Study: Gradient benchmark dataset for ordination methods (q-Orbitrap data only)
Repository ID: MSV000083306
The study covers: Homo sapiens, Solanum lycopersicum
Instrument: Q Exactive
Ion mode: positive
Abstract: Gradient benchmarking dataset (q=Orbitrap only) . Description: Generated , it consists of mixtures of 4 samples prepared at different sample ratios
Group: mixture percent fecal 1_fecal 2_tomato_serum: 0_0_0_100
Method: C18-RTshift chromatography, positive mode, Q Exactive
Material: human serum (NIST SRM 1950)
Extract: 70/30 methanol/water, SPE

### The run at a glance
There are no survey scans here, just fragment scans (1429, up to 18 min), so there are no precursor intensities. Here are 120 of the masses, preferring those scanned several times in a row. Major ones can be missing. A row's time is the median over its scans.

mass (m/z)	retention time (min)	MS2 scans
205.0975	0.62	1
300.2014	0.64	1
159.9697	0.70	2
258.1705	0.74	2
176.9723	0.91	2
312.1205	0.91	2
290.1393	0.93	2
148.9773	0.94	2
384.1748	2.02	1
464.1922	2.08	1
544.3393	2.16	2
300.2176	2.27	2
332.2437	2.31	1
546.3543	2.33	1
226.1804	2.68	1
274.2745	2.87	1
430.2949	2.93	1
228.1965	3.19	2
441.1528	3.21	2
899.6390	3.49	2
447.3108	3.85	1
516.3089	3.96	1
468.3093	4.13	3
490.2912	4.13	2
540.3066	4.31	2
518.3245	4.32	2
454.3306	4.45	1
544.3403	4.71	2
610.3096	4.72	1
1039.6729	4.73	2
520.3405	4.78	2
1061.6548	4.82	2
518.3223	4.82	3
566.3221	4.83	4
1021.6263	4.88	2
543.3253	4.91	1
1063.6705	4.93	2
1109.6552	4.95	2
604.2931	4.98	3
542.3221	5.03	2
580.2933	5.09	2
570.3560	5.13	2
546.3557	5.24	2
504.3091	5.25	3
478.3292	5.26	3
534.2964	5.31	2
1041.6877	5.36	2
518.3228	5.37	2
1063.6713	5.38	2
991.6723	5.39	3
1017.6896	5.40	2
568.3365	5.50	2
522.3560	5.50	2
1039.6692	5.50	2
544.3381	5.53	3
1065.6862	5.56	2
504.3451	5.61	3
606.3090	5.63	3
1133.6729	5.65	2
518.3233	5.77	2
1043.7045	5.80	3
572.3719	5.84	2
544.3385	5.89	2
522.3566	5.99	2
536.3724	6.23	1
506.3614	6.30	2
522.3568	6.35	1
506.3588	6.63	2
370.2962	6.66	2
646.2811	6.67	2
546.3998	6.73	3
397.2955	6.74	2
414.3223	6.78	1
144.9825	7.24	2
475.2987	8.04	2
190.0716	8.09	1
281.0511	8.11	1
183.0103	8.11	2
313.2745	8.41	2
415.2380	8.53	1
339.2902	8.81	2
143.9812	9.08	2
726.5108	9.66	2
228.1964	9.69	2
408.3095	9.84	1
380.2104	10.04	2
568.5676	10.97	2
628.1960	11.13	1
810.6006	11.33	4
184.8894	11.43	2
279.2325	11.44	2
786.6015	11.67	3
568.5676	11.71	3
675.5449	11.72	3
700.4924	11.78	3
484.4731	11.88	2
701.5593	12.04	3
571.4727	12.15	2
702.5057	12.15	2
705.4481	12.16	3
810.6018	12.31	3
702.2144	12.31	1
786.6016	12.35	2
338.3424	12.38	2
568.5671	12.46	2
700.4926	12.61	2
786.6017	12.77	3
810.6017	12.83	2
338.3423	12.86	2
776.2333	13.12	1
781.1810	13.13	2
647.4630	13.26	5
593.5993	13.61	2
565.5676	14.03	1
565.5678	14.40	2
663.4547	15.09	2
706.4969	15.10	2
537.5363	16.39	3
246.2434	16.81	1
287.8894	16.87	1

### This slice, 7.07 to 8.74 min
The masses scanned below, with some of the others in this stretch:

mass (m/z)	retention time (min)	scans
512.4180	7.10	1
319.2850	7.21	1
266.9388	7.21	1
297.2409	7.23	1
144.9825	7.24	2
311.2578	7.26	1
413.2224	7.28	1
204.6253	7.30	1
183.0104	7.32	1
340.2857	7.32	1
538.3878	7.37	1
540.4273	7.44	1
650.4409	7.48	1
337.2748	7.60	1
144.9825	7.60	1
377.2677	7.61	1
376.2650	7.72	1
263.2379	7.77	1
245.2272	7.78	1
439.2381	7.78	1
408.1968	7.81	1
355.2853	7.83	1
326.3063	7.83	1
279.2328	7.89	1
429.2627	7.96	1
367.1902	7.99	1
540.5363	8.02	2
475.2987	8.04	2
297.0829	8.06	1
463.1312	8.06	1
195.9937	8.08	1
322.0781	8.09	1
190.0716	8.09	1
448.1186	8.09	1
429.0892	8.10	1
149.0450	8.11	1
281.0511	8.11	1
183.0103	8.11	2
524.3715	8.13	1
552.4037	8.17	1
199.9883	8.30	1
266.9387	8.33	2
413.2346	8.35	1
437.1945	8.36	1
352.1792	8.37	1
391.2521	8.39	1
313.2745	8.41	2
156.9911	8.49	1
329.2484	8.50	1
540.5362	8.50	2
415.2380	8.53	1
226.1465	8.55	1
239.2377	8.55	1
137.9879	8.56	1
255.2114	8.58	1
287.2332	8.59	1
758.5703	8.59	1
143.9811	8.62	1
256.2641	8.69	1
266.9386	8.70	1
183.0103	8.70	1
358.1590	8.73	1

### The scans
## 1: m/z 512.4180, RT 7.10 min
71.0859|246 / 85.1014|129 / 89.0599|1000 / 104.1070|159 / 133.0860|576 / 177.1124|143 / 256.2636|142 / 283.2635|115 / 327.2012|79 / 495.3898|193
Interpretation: C26H58NO8+; most likely C26H54O8 as [M+NH4]+. No structure assigned. Estimated probability 0.94. Likely class: Organooxygen compounds.
Peak formulas, by exact mass: m/z 71.0859 C5H11+; m/z 85.1014 C6H13+; m/z 89.0599 C4H9O2+; m/z 133.0860 C6H13O3+; m/z 177.1124 C8H17O4+; m/z 256.2636 C16H34NO+; m/z 327.2012 C14H31O8+; m/z 495.3898 C26H55O8+ (NH3 lost)

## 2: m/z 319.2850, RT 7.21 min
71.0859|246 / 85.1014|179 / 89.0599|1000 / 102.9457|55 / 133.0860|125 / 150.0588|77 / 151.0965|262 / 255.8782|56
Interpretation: [M+H]+, C18H38O4, CCCCCCCCCCCCOCCOCCOCCO, Triethylene Glycol Monododecyl Ether [level 2] Chain isomers are possible.
Peak formulas, by exact mass: m/z 71.0859 C5H11+; m/z 85.1014 C6H13+; m/z 151.0965 C6H15O4+

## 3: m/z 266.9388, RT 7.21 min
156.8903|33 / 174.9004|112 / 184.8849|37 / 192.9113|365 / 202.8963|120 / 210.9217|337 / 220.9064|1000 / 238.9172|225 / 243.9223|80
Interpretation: Reads as inorganic or metal-containing ion. Estimated probability 0.80.

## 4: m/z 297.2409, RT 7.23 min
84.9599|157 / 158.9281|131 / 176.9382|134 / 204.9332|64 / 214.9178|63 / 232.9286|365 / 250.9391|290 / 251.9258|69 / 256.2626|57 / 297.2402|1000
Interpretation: Reads as inorganic or metal-containing ion. Estimated probability 0.80.

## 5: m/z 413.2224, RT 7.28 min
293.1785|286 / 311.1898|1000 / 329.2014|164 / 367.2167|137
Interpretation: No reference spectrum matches. Candidate ion formulas, none certain: C19H33N4O4S+, score 0.56. The first would be C19H32N4O4S as [M+H]+. If C19H33N4O4S+: assigned product ions: 367.2167 C18H31N4O2S+, 329.2014 C15H29N4O2S+, 311.1898 C15H27N4OS+, 293.1785 C14H29O4S+. Mass differences fit CH2O2 to 367.2167.

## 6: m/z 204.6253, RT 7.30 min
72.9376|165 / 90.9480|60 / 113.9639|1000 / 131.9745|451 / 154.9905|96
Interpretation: Reads as inorganic or metal-containing ion. Estimated probability 0.80.

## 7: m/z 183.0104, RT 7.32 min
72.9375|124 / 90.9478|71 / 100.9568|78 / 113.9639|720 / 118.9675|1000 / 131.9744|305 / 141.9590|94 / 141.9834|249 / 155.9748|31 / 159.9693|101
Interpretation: Reads as inorganic or metal-containing ion. Estimated probability 0.80.

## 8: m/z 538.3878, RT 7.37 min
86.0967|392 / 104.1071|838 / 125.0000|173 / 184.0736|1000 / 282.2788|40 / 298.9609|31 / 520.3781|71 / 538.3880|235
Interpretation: LPC 19:0, C27H56NO7P, [M+H]+; lysophosphatidylcholine by its class-specific fragments. The spectrum gives chain length, not branching or attachment site.
Peak formulas, by exact mass: m/z 86.0967 C5H12N+; m/z 104.1071 C5H14NO+; m/z 125.0000 C2H6O4P+; m/z 184.0736 C5H15NO4P+; m/z 520.3781 C27H55NO6P+ (H2O lost); m/z 538.3880 C27H57NO7P+ (precursor)

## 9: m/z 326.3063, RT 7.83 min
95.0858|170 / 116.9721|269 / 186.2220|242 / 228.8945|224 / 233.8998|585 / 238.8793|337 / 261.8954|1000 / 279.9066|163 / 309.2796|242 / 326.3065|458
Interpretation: Composition C20H40NO2+; not identified further. Much of the strong signal is not assigned to this ion.

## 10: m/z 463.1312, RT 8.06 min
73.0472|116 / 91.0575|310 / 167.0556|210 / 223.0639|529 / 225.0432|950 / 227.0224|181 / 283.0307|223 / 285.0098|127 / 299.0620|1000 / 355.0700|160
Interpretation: Reads as siloxane background ion. Estimated probability 0.92.

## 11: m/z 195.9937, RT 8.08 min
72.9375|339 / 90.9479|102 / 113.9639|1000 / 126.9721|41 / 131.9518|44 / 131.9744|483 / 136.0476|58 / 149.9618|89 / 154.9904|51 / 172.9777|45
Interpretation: Reads as inorganic or metal-containing ion. Estimated probability 0.80.

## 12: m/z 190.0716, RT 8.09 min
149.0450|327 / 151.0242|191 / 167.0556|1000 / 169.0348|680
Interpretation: Reads as siloxane background ion. Estimated probability 0.95.

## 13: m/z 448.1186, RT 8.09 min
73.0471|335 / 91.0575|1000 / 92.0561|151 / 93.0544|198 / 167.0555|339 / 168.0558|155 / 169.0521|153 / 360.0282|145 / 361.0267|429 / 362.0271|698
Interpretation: Reads as metal adduct ion. Estimated probability 0.54.

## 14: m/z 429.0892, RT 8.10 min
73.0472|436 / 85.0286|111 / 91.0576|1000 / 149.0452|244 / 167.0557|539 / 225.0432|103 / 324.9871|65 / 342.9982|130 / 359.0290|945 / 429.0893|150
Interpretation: Reads as siloxane background ion. Estimated probability 0.95.

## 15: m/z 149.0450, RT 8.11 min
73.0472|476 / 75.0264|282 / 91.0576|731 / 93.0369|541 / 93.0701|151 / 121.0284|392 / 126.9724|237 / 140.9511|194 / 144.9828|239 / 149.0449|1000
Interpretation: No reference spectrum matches. Formula: undetermined.

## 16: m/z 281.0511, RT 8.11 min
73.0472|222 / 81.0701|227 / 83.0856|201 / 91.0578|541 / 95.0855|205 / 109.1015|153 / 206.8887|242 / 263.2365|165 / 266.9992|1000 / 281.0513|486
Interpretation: Reads as siloxane background ion. Estimated probability 0.95.

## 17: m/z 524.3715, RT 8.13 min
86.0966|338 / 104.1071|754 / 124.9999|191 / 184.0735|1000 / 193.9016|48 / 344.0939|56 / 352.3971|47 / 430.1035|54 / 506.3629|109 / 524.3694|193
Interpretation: Lipid: LPC 18:0 (C26H54NO7P, [M+H]+). The spectrum gives chain length, not branching or attachment site.
Peak formulas, by exact mass: m/z 86.0966 C5H12N+; m/z 104.1071 C5H14NO+; m/z 124.9999 C2H6O4P+; m/z 184.0735 C5H15NO4P+; m/z 506.3629 C26H53NO6P+ (H2O lost); m/z 524.3694 C26H55NO7P+ (precursor)

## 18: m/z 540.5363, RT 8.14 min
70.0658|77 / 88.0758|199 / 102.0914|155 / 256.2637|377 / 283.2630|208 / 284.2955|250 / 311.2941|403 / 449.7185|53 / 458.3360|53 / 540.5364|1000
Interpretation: Composition C34H70NO3+; not identified further. Estimated probability 0.99.
Peak formulas, by exact mass: m/z 70.0658 C4H8N+; m/z 88.0758 C4H10NO+; m/z 102.0914 C5H12NO+; m/z 256.2637 C16H34NO+; m/z 283.2630 C18H35O2+; m/z 284.2955 C18H38NO+; m/z 311.2941 C20H39O2+; m/z 540.5364 C34H70NO3+ (precursor)

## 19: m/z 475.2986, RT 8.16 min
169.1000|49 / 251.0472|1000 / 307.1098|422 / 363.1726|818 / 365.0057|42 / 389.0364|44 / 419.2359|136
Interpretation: C28H44O4P+; most likely C28H43O4P as [M+H]+. No structure assigned. Estimated probability 0.98. Likely class: Organic phosphoric acids and derivatives.
Peak formulas, by exact mass: m/z 169.1000 C6H18O3P+; m/z 251.0472 C12H12O4P+; m/z 307.1098 C16H20O4P+; m/z 363.1726 C20H28O4P+; m/z 419.2359 C24H36O4P+ (C4H8 lost)
Structure candidates for C28H43O4P [M+H]+, most likely first: 0.35 bis(2,4-ditert-butylphenyl) hydrogen phosphate, CC(C)(C)c1ccc(OP(=O)(O)Oc2ccc(C(C)(C)C)cc2C(C)(C)C)c(C(C)(C)C)c1; 0.65 something else

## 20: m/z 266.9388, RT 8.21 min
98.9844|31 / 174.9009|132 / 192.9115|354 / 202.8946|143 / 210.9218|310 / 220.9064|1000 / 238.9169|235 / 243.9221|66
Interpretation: Reads as inorganic or metal-containing ion. Estimated probability 0.80.

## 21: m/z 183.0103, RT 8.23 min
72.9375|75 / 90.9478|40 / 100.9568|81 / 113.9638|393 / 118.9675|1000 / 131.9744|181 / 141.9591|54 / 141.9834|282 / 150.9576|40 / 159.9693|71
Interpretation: Reads as inorganic or metal-containing ion. Estimated probability 0.80.

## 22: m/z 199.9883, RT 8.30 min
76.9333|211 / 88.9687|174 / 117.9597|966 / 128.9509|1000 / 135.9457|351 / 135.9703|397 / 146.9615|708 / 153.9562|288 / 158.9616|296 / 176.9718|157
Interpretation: Reads as inorganic or metal-containing ion. Estimated probability 0.80.

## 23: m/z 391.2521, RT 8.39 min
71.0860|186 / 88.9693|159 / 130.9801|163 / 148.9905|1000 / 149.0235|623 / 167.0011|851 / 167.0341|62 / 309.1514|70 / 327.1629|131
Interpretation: Tentative composition C20H39O5S+. This ion alone may not settle the call. Estimated probability 0.72.
Peak formulas, by exact mass: m/z 71.0860 C5H11+; m/z 88.9693 C2HO2S+; m/z 130.9801 C4H3O3S+; m/z 148.9905 C4H5O4S+; m/z 167.0011 C4H7O5S+

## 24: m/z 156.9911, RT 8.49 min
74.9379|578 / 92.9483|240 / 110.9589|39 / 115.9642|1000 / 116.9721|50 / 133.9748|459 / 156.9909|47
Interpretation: Reads as inorganic or metal-containing ion. Estimated probability 0.80.

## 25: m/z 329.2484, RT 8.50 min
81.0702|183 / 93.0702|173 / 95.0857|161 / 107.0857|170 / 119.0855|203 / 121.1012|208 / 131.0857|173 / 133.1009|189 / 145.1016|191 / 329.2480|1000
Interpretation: Composition C22H33O2+; not identified further. Estimated probability 1.00. Likely class: Fatty Acyls.
Peak formulas, by exact mass: m/z 81.0702 C6H9+; m/z 93.0702 C7H9+; m/z 95.0857 C7H11+; m/z 107.0857 C8H11+; m/z 119.0855 C9H11+; m/z 121.1012 C9H13+; m/z 131.0857 C10H11+; m/z 133.1009 C10H13+; m/z 145.1016 C11H13+; m/z 329.2480 C22H33O2+ (precursor)

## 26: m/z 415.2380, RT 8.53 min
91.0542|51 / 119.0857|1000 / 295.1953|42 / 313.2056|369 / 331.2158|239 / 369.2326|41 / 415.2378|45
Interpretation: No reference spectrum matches. Candidate ion formulas, none certain: C19H35N4O4S+, score 0.63. The first would be C19H34N4O4S as [M+H]+. If C19H35N4O4S+: peaks explained: 369.2326 C18H33N4O2S+, 331.2158 C15H31N4O2S+, 313.2056 C15H29N4OS+, 119.0857 C9H11+, 91.0542 C7H7+.

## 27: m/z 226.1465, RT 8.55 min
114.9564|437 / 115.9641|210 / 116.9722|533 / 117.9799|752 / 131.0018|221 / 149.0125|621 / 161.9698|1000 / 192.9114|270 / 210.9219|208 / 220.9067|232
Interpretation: Reads as inorganic or metal-containing ion. Estimated probability 0.80.

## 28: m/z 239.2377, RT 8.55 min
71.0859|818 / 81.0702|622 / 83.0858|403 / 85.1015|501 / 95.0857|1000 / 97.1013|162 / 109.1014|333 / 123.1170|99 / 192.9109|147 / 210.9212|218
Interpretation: Composition C16H31O+; not identified further. Estimated probability 1.00. Likely class: Fatty Acyls.
Peak formulas, by exact mass: m/z 71.0859 C5H11+; m/z 81.0702 C6H9+; m/z 83.0858 C6H11+; m/z 85.1015 C6H13+; m/z 95.0857 C7H11+; m/z 97.1013 C7H13+; m/z 109.1014 C8H13+; m/z 123.1170 C9H15+

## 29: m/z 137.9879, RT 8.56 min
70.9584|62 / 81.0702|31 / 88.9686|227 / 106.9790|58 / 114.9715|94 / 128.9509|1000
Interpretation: Reads as inorganic or metal-containing ion. Estimated probability 0.80.

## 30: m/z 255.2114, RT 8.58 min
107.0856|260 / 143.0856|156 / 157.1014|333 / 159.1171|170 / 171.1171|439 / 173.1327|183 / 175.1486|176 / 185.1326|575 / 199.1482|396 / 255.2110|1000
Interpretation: Composition C19H27+; not identified further. Estimated probability 0.99.
Peak formulas, by exact mass: m/z 107.0856 C8H11+; m/z 143.0856 C11H11+; m/z 157.1014 C12H13+ (C7H14 lost); m/z 159.1171 C12H15+ (C7H12 lost); m/z 171.1171 C13H15+ (C6H12 lost); m/z 173.1327 C13H17+ (C6H10 lost); m/z 175.1486 C13H19+ (C6H8 lost); m/z 185.1326 C14H17+ (C5H10 lost); m/z 199.1482 C15H19+ (C4H8 lost); m/z 255.2110 C19H27+ (precursor)

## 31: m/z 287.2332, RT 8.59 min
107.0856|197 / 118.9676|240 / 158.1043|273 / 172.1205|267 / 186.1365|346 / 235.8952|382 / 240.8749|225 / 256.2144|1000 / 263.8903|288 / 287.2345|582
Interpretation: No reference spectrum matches. Formula: undetermined. Low-mass fragments fit 107.0856 C8H11+.

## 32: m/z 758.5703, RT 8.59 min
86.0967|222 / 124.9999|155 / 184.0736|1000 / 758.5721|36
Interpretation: Lipid: PC 34:2 (C42H80NO8P, [M+H]+).
Peak formulas, by exact mass: m/z 86.0967 C5H12N+; m/z 124.9999 C2H6O4P+; m/z 184.0736 C5H15NO4P+; m/z 758.5721 C42H81NO8P+ (precursor)

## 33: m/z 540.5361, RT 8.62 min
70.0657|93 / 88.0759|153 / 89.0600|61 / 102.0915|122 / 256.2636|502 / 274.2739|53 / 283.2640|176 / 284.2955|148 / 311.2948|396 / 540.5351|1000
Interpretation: Composition C34H70NO3+; not identified further. Estimated probability 0.99.
Peak formulas, by exact mass: m/z 70.0657 C4H8N+; m/z 88.0759 C4H10NO+; m/z 102.0915 C5H12NO+; m/z 256.2636 C16H34NO+; m/z 274.2739 C16H36NO2+; m/z 283.2640 C18H35O2+; m/z 284.2955 C18H38NO+; m/z 311.2948 C20H39O2+; m/z 540.5351 C34H70NO3+ (precursor)

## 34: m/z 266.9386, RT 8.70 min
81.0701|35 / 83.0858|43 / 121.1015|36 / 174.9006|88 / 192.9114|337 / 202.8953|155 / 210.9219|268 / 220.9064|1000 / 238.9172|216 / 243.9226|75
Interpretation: Reads as inorganic or metal-containing ion. Estimated probability 0.80.

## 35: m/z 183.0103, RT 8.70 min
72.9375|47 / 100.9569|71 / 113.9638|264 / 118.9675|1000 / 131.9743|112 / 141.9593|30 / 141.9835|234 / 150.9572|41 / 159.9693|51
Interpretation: Reads as inorganic or metal-containing ion. Estimated probability 0.80.

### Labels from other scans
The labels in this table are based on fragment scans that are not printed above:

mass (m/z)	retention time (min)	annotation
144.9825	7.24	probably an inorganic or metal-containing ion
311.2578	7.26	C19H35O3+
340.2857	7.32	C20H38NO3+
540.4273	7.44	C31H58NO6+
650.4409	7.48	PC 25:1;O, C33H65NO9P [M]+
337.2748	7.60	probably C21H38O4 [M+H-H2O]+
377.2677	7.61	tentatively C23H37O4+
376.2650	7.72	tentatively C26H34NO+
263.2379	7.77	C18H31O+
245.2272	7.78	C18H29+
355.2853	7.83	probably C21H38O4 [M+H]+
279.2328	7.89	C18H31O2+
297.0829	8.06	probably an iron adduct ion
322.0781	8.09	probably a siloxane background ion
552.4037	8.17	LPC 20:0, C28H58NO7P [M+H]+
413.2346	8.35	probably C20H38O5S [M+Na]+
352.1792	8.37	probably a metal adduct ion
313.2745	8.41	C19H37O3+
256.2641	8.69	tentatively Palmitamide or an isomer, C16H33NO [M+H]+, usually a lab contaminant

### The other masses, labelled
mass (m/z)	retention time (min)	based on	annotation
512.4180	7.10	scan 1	probably C26H54O8 [M+NH4]+
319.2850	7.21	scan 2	putatively Triethylene Glycol Monododecyl Ether or an isomer, C18H38O4 [M+H]+, usually a lab contaminant
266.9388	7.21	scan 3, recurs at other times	probably an inorganic or metal-containing ion (perhaps background, or a peak's tail)
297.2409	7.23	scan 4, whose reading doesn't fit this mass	no label
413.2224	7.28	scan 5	no label
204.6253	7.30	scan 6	probably an inorganic or metal-containing ion
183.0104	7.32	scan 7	probably an inorganic or metal-containing ion
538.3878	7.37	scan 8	LPC 19:0, C27H56NO7P [M+H]+
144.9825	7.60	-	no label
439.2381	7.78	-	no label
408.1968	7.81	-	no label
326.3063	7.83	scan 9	probably C20H40NO2+ (the spectrum may be mixed)
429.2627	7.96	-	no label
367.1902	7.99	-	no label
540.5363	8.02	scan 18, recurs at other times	C34H70NO3+ (perhaps background, or a peak's tail)
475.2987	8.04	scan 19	probably C28H43O4P [M+H]+
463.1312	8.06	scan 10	probably a siloxane background ion
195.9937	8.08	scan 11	probably an inorganic or metal-containing ion
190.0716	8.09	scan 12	probably a siloxane background ion
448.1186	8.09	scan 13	probably a metal adduct ion
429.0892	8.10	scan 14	probably a siloxane background ion
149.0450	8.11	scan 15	no label
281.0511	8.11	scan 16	probably a siloxane background ion
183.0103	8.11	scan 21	probably an inorganic or metal-containing ion
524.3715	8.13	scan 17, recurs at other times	LPC 18:0, C26H54NO7P [M+H]+ (perhaps background, or a peak's tail)
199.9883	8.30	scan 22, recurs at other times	probably an inorganic or metal-containing ion (perhaps background, or a peak's tail)
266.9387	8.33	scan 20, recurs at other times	probably an inorganic or metal-containing ion (perhaps background, or a peak's tail)
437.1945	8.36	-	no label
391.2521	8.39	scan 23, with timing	probably [M+H]+ of the molecule that gives 413.2346 (C20H38O5S)
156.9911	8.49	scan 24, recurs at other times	probably an inorganic or metal-containing ion (perhaps background, or a peak's tail)
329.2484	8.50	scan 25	C22H33O2+
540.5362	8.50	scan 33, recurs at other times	C34H70NO3+ (perhaps background, or a peak's tail)
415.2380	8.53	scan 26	no label
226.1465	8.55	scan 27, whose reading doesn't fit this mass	no label
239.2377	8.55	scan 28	C16H31O+
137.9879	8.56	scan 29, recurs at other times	probably an inorganic or metal-containing ion (perhaps background, or a peak's tail)
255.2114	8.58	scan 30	C19H27+
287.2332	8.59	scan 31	no label
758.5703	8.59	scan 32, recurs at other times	PC 34:2, C42H80NO8P [M+H]+ (perhaps background, or a peak's tail)
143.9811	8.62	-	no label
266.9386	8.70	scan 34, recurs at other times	probably an inorganic or metal-containing ion (perhaps background, or a peak's tail)
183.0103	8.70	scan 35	probably an inorganic or metal-containing ion
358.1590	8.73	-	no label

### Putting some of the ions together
- At 8.35 min, 2 masses probably come from one molecule, C20H38O5S: 413.2346 [M+Na]+ and 391.2521 [M+H]+.